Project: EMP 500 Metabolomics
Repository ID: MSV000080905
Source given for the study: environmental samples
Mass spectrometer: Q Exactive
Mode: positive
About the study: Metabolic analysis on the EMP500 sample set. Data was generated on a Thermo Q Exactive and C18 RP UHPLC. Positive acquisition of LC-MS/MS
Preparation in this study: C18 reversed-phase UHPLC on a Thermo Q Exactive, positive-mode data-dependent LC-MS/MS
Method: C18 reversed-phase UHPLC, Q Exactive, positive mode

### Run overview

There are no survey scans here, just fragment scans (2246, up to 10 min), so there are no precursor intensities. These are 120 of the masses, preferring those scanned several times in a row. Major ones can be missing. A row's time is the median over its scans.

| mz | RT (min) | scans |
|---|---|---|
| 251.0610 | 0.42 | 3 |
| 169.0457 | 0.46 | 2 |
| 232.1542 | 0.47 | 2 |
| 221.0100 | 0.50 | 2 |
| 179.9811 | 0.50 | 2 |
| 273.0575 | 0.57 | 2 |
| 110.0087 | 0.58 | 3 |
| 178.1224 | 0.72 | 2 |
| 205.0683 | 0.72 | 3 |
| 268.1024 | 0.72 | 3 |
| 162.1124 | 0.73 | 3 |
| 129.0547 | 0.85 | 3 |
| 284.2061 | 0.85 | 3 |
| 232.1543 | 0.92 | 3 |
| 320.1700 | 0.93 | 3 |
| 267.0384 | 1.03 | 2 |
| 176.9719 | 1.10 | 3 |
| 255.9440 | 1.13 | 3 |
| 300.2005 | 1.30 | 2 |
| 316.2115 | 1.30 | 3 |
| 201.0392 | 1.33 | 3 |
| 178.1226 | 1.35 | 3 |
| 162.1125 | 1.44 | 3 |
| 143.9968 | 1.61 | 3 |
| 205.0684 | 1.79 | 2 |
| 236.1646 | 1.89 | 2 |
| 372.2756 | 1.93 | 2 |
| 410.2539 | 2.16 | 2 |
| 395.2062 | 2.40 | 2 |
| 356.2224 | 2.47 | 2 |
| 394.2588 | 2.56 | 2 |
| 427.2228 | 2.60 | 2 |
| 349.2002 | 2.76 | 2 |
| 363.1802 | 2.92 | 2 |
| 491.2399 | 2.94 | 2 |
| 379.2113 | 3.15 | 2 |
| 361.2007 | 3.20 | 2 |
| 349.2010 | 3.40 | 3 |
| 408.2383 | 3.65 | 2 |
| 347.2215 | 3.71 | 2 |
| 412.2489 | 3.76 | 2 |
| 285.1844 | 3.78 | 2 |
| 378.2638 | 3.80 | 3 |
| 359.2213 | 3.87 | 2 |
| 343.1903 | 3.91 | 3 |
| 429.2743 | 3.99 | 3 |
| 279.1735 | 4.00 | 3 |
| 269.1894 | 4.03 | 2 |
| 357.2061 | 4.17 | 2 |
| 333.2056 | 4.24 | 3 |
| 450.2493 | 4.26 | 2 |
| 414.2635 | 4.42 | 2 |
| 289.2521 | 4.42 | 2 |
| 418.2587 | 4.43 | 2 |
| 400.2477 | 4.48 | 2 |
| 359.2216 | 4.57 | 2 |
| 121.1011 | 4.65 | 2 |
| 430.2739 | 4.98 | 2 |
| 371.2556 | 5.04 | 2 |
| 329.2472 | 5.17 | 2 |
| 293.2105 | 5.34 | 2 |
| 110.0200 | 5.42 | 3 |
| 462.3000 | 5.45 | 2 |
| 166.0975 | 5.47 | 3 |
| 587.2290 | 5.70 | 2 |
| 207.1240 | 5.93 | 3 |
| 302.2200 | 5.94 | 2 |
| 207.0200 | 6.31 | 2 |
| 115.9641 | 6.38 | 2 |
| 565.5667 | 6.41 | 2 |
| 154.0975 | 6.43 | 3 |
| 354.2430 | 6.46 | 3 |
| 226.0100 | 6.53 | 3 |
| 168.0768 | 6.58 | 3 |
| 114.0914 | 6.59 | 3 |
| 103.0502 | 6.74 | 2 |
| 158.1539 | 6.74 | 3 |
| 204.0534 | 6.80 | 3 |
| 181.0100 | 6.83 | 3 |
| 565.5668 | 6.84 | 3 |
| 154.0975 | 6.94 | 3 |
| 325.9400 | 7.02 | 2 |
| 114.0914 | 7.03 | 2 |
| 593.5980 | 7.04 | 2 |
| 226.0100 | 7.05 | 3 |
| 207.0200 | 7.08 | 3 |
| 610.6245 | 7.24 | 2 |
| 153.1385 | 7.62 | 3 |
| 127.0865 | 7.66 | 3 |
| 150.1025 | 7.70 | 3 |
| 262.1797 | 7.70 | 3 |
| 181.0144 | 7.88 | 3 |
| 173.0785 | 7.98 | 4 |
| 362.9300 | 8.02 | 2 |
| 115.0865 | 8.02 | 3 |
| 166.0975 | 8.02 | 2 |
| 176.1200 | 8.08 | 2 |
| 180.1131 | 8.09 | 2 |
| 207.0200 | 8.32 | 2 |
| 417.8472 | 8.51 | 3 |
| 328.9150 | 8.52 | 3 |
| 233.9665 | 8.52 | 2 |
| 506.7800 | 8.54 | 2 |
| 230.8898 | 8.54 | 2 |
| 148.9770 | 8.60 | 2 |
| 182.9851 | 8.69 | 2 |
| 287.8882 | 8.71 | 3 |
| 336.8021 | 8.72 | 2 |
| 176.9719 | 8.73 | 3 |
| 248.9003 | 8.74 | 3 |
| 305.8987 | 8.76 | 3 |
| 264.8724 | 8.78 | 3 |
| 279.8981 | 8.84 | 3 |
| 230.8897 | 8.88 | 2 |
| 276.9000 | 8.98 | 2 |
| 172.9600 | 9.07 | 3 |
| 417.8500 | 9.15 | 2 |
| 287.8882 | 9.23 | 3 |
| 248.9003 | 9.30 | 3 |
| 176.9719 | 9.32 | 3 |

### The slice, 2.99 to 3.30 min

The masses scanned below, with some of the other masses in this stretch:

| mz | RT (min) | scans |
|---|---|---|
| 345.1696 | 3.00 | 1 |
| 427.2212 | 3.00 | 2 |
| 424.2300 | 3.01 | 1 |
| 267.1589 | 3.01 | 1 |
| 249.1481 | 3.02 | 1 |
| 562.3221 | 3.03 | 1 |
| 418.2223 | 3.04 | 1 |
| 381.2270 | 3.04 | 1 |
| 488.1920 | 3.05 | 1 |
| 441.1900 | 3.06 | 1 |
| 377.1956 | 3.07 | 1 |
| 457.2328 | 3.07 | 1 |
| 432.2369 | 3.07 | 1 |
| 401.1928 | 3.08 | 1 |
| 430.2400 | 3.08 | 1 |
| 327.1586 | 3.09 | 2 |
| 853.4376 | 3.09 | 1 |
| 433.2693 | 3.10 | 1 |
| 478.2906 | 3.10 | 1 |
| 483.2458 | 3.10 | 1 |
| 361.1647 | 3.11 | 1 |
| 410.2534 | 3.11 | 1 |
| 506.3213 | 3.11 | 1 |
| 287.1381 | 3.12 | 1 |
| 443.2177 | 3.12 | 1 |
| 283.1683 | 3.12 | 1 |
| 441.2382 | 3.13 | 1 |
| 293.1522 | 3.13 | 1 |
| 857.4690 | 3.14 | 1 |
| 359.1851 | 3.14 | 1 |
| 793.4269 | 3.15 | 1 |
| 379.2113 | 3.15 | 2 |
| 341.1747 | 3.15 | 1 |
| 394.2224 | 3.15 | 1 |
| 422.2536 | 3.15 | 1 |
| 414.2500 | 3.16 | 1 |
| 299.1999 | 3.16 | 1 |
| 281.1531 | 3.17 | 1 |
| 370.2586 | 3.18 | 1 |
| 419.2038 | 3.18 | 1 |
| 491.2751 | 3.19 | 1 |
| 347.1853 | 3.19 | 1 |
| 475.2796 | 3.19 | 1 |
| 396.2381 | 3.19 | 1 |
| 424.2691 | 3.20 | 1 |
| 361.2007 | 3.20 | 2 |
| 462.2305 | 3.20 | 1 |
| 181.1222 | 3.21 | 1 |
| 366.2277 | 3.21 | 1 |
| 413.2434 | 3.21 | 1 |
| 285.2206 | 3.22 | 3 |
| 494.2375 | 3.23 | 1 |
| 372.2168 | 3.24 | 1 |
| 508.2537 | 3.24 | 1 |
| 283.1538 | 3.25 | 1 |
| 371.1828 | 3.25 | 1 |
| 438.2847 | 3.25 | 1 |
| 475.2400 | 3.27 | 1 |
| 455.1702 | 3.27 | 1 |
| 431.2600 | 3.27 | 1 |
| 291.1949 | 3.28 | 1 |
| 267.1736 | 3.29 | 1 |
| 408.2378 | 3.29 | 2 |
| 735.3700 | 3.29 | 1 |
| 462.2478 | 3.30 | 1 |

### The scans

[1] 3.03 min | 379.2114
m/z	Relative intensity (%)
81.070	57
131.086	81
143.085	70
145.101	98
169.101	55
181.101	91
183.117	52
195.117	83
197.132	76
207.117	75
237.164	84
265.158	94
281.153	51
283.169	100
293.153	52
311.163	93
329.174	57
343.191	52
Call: C21H31O6+; most likely C21H30O6 as [M+H]+. No structure assigned.
Annotated peaks:
- 81.070: C6H9+
- 143.085: C11H11+
- 169.101: C13H13+
- 181.101: C14H13+
- 183.117: C14H15+
- 195.117: C15H15+
- 197.132: C15H17+
- 207.117: C16H15+
- 237.164: C18H21+
- 265.158: C19H21O+
- 281.153: C19H21O2+
- 283.169: C19H23O2+
- 293.153: C20H21O2+
- 311.163: C20H23O3+
- 329.174: C20H25O4+
- 343.191: C21H27O4+ loss of 2 H2O

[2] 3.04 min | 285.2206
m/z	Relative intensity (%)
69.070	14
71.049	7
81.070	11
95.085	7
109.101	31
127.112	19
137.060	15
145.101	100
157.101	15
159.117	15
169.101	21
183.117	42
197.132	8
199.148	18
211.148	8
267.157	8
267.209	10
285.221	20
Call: Ion formula C20H29O+; adduct and structure open.
Annotated peaks:
- 69.070: C5H9+
- 71.049: C4H7O+
- 81.070: C6H9+
- 95.085: C7H11+
- 109.101: C8H13+
- 127.112: C8H15O+
- 157.101: C12H13+
- 159.117: C12H15+
- 169.101: C13H13+
- 183.117: C14H15+
- 197.132: C15H17+ loss of C5H12O
- 199.148: C15H19+ loss of C5H10O
- 211.148: C16H19+ loss of C4H10O
- 285.221: C20H29O+ (precursor)

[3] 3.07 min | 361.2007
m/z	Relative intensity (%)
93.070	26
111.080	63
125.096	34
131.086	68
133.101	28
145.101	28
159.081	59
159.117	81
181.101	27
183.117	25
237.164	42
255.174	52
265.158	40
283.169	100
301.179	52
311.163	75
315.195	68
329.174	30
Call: Ion formula C21H29O5+; adduct and structure open.
Annotated peaks:
- 93.070: C7H9+
- 111.080: C7H11O+
- 125.096: C8H13O+
- 133.101: C10H13+
- 159.081: C11H11O+
- 159.117: C12H15+
- 181.101: C14H13+
- 183.117: C14H15+
- 237.164: C18H21+
- 255.174: C18H23O+
- 265.158: C19H21O+
- 283.169: C19H23O2+ loss of C2H6O3
- 301.179: C19H25O3+ loss of C2H4O2
- 311.163: C20H23O3+
- 315.195: C20H27O3+ loss of CH2O2
- 329.174: C20H25O4+ loss of CH4O

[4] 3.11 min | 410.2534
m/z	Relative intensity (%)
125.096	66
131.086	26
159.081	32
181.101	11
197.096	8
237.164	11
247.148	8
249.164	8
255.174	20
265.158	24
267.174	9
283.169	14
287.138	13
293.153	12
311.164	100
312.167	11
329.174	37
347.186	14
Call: C22H36NO6+; most likely C22H32O6 as [M+NH4]+. No structure assigned. Class: Prenol lipids.
Annotated peaks:
- 125.096: C8H13O+
- 159.081: C11H11O+
- 181.101: C14H13+
- 197.096: C14H13O+
- 247.148: C19H19+
- 249.164: C19H21+
- 265.158: C19H21O+
- 267.174: C19H23O+
- 283.169: C19H23O2+
- 293.153: C20H21O2+
- 311.164: C20H23O3+
- 329.174: C20H25O4+
- 347.186: C20H27O5+

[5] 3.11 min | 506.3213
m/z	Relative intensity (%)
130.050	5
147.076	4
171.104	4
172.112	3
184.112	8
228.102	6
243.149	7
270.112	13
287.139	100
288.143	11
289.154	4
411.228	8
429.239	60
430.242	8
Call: Tentative formulas, best first: C27H44N3O6+, score 0.29. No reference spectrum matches.

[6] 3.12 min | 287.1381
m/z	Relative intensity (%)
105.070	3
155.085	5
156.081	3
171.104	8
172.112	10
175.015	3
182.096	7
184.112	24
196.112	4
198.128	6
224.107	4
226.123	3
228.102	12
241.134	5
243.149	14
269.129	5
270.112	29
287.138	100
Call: Ion formula C16H19N2O3+; adduct and structure open.
Annotated peaks:
- 105.070: C8H9+
- 155.085: C12H11+
- 156.081: C11H10N+
- 171.104: C12H13N+•
- 172.112: C12H14N+
- 182.096: C13H12N+
- 184.112: C13H14N+
- 196.112: C14H14N+ loss of C2H5NO3
- 198.128: C14H16N+ loss of C2H3NO3
- 224.107: C15H14NO+ loss of CH5NO2
- 226.123: C15H16NO+ loss of CH3NO2
- 228.102: C14H14NO2+ loss of C2H5NO
- 241.134: C15H17N2O+ loss of CH2O2
- 243.149: C15H19N2O+ loss of CO2
- 269.129: C16H17N2O2+ loss of H2O
- 270.112: C16H16NO3+ loss of NH3
- 287.138: C16H19N2O3+ (precursor)

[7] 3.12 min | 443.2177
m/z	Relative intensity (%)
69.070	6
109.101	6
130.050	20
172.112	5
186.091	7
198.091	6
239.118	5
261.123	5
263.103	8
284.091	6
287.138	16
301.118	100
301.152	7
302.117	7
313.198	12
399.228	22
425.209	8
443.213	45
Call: Ion formula C24H31N2O6+; adduct and structure open. This scan alone may not settle the call.
Annotated peaks:
- 69.070: C5H9+
- 109.101: C8H13+
- 130.050: C5H8NO3+
- 172.112: C12H14N+
- 186.091: C12H12NO+
- 198.091: C13H12NO+
- 239.118: C15H15N2O+
- 261.123: C14H17N2O3+
- 263.103: C13H15N2O4+
- 284.091: C16H14NO4+
- 287.138: C16H19N2O3+
- 301.118: C16H17N2O4+
- 399.228: C23H31N2O4+ loss of CO2
- 425.209: C24H29N2O5+ loss of H2O
- 443.213: C24H31N2O6+ (precursor)

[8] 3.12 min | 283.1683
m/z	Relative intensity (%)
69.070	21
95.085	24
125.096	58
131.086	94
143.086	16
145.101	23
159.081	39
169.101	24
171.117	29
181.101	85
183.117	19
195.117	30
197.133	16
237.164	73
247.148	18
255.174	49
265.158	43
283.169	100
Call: Ion formula C19H23O2+; adduct and structure open.
Annotated peaks:
- 69.070: C5H9+
- 95.085: C7H11+
- 125.096: C8H13O+
- 143.086: C11H11+
- 159.081: C11H11O+
- 169.101: C13H13+
- 171.117: C13H15+
- 181.101: C14H13+
- 183.117: C14H15+
- 195.117: C15H15+ loss of C4H8O2
- 197.133: C15H17+ loss of C4H6O2
- 237.164: C18H21+ loss of CH2O2
- 247.148: C19H19+ loss of 2 H2O
- 255.174: C18H23O+ loss of CO
- 265.158: C19H21O+ loss of H2O
- 283.169: C19H23O2+ (precursor)

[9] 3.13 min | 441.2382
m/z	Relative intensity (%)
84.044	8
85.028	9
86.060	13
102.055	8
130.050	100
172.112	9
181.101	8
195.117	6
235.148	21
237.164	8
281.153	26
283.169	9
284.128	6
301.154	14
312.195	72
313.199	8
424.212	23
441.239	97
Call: Ion formula C25H33N2O5+; adduct and structure open.
Annotated peaks:
- 84.044: C4H6NO+
- 85.028: C4H5O2+
- 86.060: C4H8NO+
- 102.055: C4H8NO2+
- 130.050: C5H8NO3+
- 172.112: C12H14N+
- 181.101: C14H13+
- 195.117: C15H15+
- 235.148: C18H19+
- 237.164: C18H21+
- 281.153: C19H21O2+
- 283.169: C19H23O2+
- 284.128: C17H18NO3+
- 301.154: C17H21N2O3+
- 312.195: C20H26NO2+
- 424.212: C25H30NO5+ loss of NH3
- 441.239: C25H33N2O5+ (precursor)

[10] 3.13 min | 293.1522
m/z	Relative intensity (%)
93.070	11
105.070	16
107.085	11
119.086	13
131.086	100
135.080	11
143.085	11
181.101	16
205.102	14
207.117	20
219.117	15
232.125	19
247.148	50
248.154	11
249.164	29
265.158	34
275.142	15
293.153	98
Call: Tentative composition C20H21O2+.
Annotated peaks:
- 93.070: C7H9+
- 105.070: C8H9+
- 107.085: C8H11+
- 119.086: C9H11+
- 135.080: C9H11O+
- 143.085: C11H11+
- 181.101: C14H13+
- 205.102: C16H13+ loss of C4H8O2
- 207.117: C16H15+ loss of C4H6O2
- 219.117: C17H15+ loss of C3H6O2
- 232.125: C18H16+•
- 247.148: C19H19+ loss of CH2O2
- 249.164: C19H21+ loss of CO2
- 265.158: C19H21O+ loss of CO
- 275.142: C20H19O+ loss of H2O
- 293.153: C20H21O2+ (precursor)

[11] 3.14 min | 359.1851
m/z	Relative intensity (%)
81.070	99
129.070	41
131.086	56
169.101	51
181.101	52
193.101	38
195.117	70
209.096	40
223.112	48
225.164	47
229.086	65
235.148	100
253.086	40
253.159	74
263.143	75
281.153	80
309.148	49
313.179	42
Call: Ion formula C21H27O5+; adduct and structure open.
Annotated peaks:
- 81.070: C6H9+
- 129.070: C10H9+
- 169.101: C13H13+
- 181.101: C14H13+
- 193.101: C15H13+
- 195.117: C15H15+
- 209.096: C15H13O+
- 223.112: C16H15O+
- 225.164: C17H21+
- 229.086: C14H13O3+
- 235.148: C18H19+
- 253.159: C18H21O+
- 263.143: C19H19O+
- 281.153: C19H21O2+ loss of C2H6O3
- 309.148: C20H21O3+
- 313.179: C20H25O3+ loss of CH2O2

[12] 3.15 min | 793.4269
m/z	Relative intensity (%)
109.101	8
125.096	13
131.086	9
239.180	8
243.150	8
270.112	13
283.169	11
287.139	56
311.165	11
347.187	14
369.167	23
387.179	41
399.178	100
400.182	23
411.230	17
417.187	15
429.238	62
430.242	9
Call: By mass alone: 125.096 C8H13O+, 109.101 C8H13+. Formula: undetermined. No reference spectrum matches.

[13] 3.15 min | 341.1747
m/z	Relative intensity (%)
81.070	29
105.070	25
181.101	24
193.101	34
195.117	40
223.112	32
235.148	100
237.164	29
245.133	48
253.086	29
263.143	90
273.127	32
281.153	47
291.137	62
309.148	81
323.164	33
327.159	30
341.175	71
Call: Ion formula C21H25O4+; adduct and structure open.
Annotated peaks:
- 81.070: C6H9+
- 105.070: C8H9+
- 181.101: C14H13+
- 193.101: C15H13+
- 195.117: C15H15+
- 223.112: C16H15O+
- 235.148: C18H19+
- 237.164: C18H21+
- 245.133: C19H17+
- 253.086: C16H13O3+ loss of C5H12O
- 263.143: C19H19O+ loss of C2H6O3
- 273.127: C20H17O+
- 281.153: C19H21O2+ loss of C2H4O2
- 291.137: C20H19O2+
- 309.148: C20H21O3+ loss of CH4O
- 323.164: C21H23O3+ loss of H2O
- 327.159: C20H23O4+ loss of CH2
- 341.175: C21H25O4+ (precursor)

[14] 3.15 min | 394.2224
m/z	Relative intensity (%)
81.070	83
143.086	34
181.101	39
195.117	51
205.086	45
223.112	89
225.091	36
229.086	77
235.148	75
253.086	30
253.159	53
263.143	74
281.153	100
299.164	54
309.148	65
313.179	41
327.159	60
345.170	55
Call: C21H32NO6+; most likely C21H28O6 as [M+NH4]+. No structure assigned.
Annotated peaks:
- 81.070: C6H9+
- 143.086: C11H11+
- 181.101: C14H13+
- 195.117: C15H15+
- 205.086: C12H13O3+
- 235.148: C18H19+
- 253.159: C18H21O+
- 263.143: C19H19O+
- 281.153: C19H21O2+
- 299.164: C19H23O3+
- 309.148: C20H21O3+
- 313.179: C20H25O3+
- 327.159: C20H23O4+
- 345.170: C20H25O5+

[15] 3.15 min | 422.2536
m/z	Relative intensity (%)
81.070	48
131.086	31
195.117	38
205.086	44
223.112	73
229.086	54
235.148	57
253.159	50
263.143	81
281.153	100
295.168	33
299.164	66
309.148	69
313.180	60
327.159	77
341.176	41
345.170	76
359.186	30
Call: Tentative composition C23H36NO6+. Another ion of the same compound would help confirm this.
Annotated peaks:
- 81.070: C6H9+
- 195.117: C15H15+
- 205.086: C12H13O3+
- 223.112: C16H15O+
- 229.086: C14H13O3+
- 295.168: C20H23O2+
- 309.148: C20H21O3+
- 313.180: C20H25O3+
- 327.159: C20H23O4+
- 341.176: C21H25O4+
- 345.170: C20H25O5+
- 359.186: C21H27O5+

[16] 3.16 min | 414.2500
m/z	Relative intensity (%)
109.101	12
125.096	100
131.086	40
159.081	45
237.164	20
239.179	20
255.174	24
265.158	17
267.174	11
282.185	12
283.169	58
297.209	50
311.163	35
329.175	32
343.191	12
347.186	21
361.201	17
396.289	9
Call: By mass alone: 125.096 C8H13O+, 109.101 C8H13+. Formula: undetermined. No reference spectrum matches.

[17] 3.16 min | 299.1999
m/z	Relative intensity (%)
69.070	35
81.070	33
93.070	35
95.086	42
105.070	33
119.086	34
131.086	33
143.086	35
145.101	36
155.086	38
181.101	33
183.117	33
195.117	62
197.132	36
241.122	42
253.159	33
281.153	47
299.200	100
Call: Ion formula C20H27O2+; adduct and structure open.
Annotated peaks:
- 69.070: C5H9+
- 81.070: C6H9+
- 93.070: C7H9+
- 95.086: C7H11+
- 105.070: C8H9+
- 119.086: C9H11+
- 143.086: C11H11+
- 155.086: C12H11+
- 181.101: C14H13+
- 183.117: C14H15+
- 195.117: C15H15+
- 197.132: C15H17+
- 241.122: C16H17O2+ loss of C4H10
- 253.159: C18H21O+ loss of C2H6O
- 299.200: C20H27O2+ (precursor)

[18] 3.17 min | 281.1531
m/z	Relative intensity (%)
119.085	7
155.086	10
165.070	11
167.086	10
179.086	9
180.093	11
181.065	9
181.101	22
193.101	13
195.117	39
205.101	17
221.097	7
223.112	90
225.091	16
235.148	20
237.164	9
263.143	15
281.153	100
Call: Ion formula C19H21O2+; adduct and structure open.
Annotated peaks:
- 119.085: C9H11+
- 155.086: C12H11+
- 165.070: C13H9+
- 167.086: C13H11+
- 179.086: C14H11+
- 180.093: C14H12+•
- 181.065: C13H9O+
- 181.101: C14H13+
- 193.101: C15H13+ loss of C4H8O2
- 195.117: C15H15+ loss of C4H6O2
- 205.101: C16H13+ loss of C3H8O2
- 221.097: C16H13O+ loss of C3H8O
- 223.112: C16H15O+ loss of C3H6O
- 225.091: C15H13O2+ loss of C4H8
- 235.148: C18H19+ loss of CH2O2
- 237.164: C18H21+ loss of CO2
- 263.143: C19H19O+ loss of H2O
- 281.153: C19H21O2+ (precursor)

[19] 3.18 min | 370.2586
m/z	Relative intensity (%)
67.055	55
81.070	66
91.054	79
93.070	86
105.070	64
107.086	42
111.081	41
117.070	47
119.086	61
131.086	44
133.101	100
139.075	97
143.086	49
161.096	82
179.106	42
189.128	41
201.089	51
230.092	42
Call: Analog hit: 7-hydroxy-1,4a-dimethyl-9-oxo-7-propan-2-yl-2,3,4,4b,5,6,10,10a-octahydrophenanthrene-1-carboxylic acid | CC(C)C1(O)C=C2C(=O)CC3C(C)(C(=O)O)CCCC3(C)C2CC1 | [M+NH4]+ | delta +18.0106 | +H2O. 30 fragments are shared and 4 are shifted. Ion formula C20H36NO5+. Treat the relationship as a lead only.
Annotated peaks:
- 67.055: C5H7+
- 81.070: C6H9+
- 91.054: C7H7+
- 93.070: C7H9+
- 105.070: C8H9+
- 107.086: C8H11+
- 111.081: C7H11O+
- 117.070: C9H9+
- 119.086: C9H11+
- 133.101: C10H13+
- 139.075: C8H11O2+
- 143.086: C11H11+
- 161.096: C11H13O+
- 189.128: C13H17O+

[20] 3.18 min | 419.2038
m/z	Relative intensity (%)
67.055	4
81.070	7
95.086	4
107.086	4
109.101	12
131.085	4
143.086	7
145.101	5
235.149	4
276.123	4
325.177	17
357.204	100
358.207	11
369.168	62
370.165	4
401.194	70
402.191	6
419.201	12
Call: C21H32NaO7+; most likely C21H32O7 as [M+Na]+. No structure assigned.
Annotated peaks:
- 81.070: C6H9+
- 109.101: C8H13+
- 143.086: C11H11+
- 325.177: C19H26NaO3+ loss of C2H6O4
- 357.204: C20H30NaO4+ loss of CH2O3
- 401.194: C21H30NaO6+ loss of H2O
- 419.201: C21H32NaO7+ (precursor)

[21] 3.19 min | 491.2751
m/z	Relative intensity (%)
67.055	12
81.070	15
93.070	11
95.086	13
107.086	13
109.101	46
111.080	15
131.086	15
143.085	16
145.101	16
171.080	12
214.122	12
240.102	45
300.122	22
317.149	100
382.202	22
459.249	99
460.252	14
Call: Precursor loses CH4O to 459.249. By mass alone: 143.085 C11H11+, 111.080 C7H11O+, 109.101 C8H13+, 107.086 C8H11+, 95.086 C7H11+, 93.070 C7H9+, 81.070 C6H9+, 67.055 C5H7+. Tentative formulas, best first: C26H39N2O7+, score 0.30. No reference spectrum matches.

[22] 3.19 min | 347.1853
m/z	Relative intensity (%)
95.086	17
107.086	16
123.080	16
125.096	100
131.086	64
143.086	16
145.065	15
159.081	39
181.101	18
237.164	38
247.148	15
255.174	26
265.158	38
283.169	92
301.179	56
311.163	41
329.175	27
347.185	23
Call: Ion formula C20H27O5+; adduct and structure open.
Annotated peaks:
- 95.086: C7H11+
- 107.086: C8H11+
- 123.080: C8H11O+
- 125.096: C8H13O+
- 143.086: C11H11+
- 145.065: C10H9O+
- 159.081: C11H11O+
- 181.101: C14H13+
- 237.164: C18H21+
- 247.148: C19H19+
- 255.174: C18H23O+ loss of C2H4O4
- 265.158: C19H21O+
- 283.169: C19H23O2+ loss of CH2O2 + H2O
- 301.179: C19H25O3+ loss of CH2O2
- 311.163: C20H23O3+ loss of 2 H2O
- 329.175: C20H25O4+ loss of H2O
- 347.185: C20H27O5+ (precursor)

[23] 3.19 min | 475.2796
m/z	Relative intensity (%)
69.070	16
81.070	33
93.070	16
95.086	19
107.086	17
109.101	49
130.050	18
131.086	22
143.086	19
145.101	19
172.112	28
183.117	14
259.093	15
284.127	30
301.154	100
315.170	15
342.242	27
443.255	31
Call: Tentative composition C26H39N2O6+.
Annotated peaks:
- 69.070: C5H9+
- 81.070: C6H9+
- 93.070: C7H9+
- 95.086: C7H11+
- 107.086: C8H11+
- 109.101: C8H13+
- 130.050: C5H8NO3+
- 143.086: C11H11+
- 172.112: C12H14N+
- 183.117: C14H15+
- 259.093: C10H15N2O6+
- 284.127: C17H18NO3+
- 301.154: C17H21N2O3+
- 315.170: C18H23N2O3+
- 342.242: C22H32NO2+
- 443.255: C25H35N2O5+ loss of CH4O

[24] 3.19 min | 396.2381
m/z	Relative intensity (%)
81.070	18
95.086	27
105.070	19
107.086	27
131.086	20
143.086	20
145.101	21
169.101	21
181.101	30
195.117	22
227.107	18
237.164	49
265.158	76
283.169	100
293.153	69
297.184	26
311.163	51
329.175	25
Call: Elutes with scan 1, and together they fit one molecule, C21H30O6, as [M+H]+ there and [M+NH4]+ here. That would make the ion C21H34NO6+.
Annotated peaks:
- 81.070: C6H9+
- 95.086: C7H11+
- 105.070: C8H9+
- 107.086: C8H11+
- 143.086: C11H11+
- 169.101: C13H13+
- 181.101: C14H13+
- 195.117: C15H15+
- 237.164: C18H21+
- 265.158: C19H21O+
- 283.169: C19H23O2+
- 293.153: C20H21O2+
- 297.184: C20H25O2+
- 311.163: C20H23O3+
- 329.175: C20H25O4+

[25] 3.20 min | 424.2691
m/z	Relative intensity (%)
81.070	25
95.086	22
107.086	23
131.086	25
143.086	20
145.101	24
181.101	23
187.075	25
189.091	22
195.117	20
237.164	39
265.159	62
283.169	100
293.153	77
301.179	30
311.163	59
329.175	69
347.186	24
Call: C23H38NO6+; most likely C23H34O6 as [M+NH4]+. No structure assigned.
Annotated peaks:
- 81.070: C6H9+
- 95.086: C7H11+
- 107.086: C8H11+
- 143.086: C11H11+
- 181.101: C14H13+
- 187.075: C12H11O2+
- 189.091: C12H13O2+
- 195.117: C15H15+
- 293.153: C20H21O2+
- 311.163: C20H23O3+
- 329.175: C20H25O4+
- 347.186: C20H27O5+

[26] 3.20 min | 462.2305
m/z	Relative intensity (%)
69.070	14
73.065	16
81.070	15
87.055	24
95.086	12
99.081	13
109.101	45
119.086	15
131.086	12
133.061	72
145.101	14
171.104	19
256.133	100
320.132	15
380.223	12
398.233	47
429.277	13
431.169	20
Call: By mass alone: 119.086 C9H11+, 109.101 C8H13+, 99.081 C6H11O+, 95.086 C7H11+, 87.055 C3H7N2O+, 81.070 C6H9+, 73.065 C4H9O+, 69.070 C5H9+. Formula: undetermined. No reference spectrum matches.

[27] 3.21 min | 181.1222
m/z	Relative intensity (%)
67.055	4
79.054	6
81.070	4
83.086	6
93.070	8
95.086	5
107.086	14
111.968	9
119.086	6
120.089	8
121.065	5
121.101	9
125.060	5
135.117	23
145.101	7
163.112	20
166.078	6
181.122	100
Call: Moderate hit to Dihydroactinidiolide, CC1(C)CCCC2(C)OC(=O)C=C12; C11H16O2 as [M+H]+. The formula is firmer than the structure.
Annotated peaks:
- 67.055: C5H7+
- 79.054: C6H7+
- 81.070: C6H9+
- 83.086: C6H11+ loss of C5H6O2
- 93.070: C7H9+ loss of C4H8O2
- 95.086: C7H11+ loss of C4H6O2
- 107.086: C8H11+ loss of C3H6O2
- 119.086: C9H11+ loss of C2H6O2
- 121.065: C8H9O+ loss of C3H8O
- 121.101: C9H13+ loss of C2H4O2
- 125.060: C7H9O2+ loss of C4H8
- 135.117: C10H15+ loss of CH2O2
- 163.112: C11H15O+ loss of H2O
- 181.122: C11H17O2+ (precursor)

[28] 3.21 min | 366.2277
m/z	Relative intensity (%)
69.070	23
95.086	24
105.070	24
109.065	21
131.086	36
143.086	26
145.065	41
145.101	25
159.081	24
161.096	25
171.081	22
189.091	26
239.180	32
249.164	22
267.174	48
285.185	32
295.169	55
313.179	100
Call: Ion formula C20H32NO5+; adduct and structure open.
Annotated peaks:
- 69.070: C5H9+
- 95.086: C7H11+
- 105.070: C8H9+
- 109.065: C7H9O+
- 143.086: C11H11+
- 145.065: C10H9O+
- 159.081: C11H11O+
- 161.096: C11H13O+
- 171.081: C12H11O+
- 189.091: C12H13O2+
- 239.180: C18H23+
- 249.164: C19H21+
- 267.174: C19H23O+
- 285.185: C19H25O2+
- 295.169: C20H23O2+
- 313.179: C20H25O3+ loss of 2 H2O + NH3

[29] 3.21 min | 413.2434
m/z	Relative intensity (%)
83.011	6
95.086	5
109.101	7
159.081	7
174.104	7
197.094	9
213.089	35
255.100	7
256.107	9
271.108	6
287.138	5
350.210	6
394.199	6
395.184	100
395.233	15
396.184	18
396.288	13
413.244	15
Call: Tentative composition C24H33N2O4+. Another ion of the same compound would help confirm this. Much of the strong signal is not assigned to this ion.

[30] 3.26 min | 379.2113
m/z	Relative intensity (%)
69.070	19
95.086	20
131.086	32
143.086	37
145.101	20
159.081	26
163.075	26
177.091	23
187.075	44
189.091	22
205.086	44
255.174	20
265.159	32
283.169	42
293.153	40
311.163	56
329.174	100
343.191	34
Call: C21H31O6+; most likely C21H30O6 as [M+H]+. No structure assigned.
Annotated peaks:
- 69.070: C5H9+
- 95.086: C7H11+
- 143.086: C11H11+
- 159.081: C11H11O+
- 163.075: C10H11O2+
- 177.091: C11H13O2+
- 187.075: C12H11O2+
- 189.091: C12H13O2+
- 205.086: C12H13O3+
- 255.174: C18H23O+
- 265.159: C19H21O+
- 283.169: C19H23O2+
- 293.153: C20H21O2+
- 311.163: C20H23O3+
- 329.174: C20H25O4+
- 343.191: C21H27O4+ loss of 2 H2O

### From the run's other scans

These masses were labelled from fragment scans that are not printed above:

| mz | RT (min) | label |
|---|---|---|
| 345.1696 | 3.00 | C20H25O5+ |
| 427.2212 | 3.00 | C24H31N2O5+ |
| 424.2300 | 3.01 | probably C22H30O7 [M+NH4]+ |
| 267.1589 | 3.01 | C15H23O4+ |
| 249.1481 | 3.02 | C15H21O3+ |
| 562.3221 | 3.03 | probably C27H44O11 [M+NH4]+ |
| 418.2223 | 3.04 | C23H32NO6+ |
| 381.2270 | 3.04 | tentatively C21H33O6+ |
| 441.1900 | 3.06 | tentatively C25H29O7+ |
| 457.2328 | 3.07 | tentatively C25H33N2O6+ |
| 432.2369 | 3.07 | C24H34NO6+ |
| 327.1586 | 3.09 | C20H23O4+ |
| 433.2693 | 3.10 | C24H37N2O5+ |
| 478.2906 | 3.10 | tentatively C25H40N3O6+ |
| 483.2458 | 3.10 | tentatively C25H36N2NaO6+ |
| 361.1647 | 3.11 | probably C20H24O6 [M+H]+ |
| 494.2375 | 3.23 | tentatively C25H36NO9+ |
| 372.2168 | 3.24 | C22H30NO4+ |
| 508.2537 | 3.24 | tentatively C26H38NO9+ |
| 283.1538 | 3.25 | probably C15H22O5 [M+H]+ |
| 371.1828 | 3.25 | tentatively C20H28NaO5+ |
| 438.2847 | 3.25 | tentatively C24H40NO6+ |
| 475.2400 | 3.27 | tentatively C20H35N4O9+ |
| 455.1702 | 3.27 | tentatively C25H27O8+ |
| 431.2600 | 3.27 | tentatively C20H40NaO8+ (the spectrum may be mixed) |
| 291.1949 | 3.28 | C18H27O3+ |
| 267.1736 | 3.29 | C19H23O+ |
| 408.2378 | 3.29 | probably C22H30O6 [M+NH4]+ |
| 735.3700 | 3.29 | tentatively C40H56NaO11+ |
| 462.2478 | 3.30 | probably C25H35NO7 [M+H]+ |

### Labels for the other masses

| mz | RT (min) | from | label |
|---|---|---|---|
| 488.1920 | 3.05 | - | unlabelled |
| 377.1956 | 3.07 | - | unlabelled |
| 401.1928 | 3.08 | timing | probably [M+Na]+ of the molecule that gives 379.2113 (C21H30O6) |
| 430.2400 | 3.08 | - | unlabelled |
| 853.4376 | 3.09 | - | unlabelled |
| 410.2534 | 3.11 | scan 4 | probably C22H32O6 [M+NH4]+ |
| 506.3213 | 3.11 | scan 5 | unlabelled |
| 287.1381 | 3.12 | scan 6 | C16H19N2O3+ |
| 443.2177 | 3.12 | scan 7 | probably C24H31N2O6+ |
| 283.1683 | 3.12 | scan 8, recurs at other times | C19H23O2+ (perhaps background, or a peak's tail) |
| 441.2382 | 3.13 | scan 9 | C25H33N2O5+ |
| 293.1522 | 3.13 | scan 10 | tentatively C20H21O2+ |
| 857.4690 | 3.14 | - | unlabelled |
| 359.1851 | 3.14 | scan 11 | C21H27O5+ |
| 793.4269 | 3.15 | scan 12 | unlabelled |
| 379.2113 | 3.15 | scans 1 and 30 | probably C21H30O6 [M+H]+ |
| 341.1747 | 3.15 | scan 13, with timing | probably [M+H-2H2O]+ of the molecule that gives 394.2224 (C21H28O6) |
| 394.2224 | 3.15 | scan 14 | probably C21H28O6 [M+NH4]+ |
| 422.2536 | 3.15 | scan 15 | tentatively C23H36NO6+ |
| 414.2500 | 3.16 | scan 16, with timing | probably [M+NH4]+ of the molecule that gives 419.2038 (C21H32O7) |
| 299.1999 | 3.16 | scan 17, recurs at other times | C20H27O2+ (perhaps background, or a peak's tail) |
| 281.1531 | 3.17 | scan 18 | C19H21O2+ |
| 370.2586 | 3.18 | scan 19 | C20H36NO5+ |
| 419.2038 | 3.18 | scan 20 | probably C21H32O7 [M+Na]+ |
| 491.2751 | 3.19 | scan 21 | unlabelled |
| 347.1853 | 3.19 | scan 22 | C20H27O5+ |
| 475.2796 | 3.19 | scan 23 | tentatively C26H39N2O6+ |
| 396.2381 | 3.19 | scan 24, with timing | probably [M+NH4]+ of the molecule that gives 379.2113 (C21H30O6) |
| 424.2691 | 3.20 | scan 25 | probably C23H34O6 [M+NH4]+ |
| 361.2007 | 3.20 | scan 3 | C21H29O5+ |
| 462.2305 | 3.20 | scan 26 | unlabelled |
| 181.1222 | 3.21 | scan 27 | tentatively Dihydroactinidiolide or an isomer, C11H16O2 [M+H]+ |
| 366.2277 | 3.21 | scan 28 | C20H32NO5+ |
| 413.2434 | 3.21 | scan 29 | tentatively C24H33N2O4+ (the spectrum may be mixed) |
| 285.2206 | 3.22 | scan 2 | C20H29O+ |

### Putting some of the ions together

- At 3.15 min, 3 masses probably come from one molecule, C21H30O6: 379.2113 [M+H]+, 401.1928 [M+Na]+ and 396.2381 [M+NH4]+.
- At 3.15 min, 2 masses probably come from one molecule, C21H28O6: 394.2224 [M+NH4]+ and 341.1747 [M+H-2H2O]+.
- At 3.18 min, 2 masses probably come from one molecule, C21H32O7: 419.2038 [M+Na]+ and 414.2500 [M+NH4]+.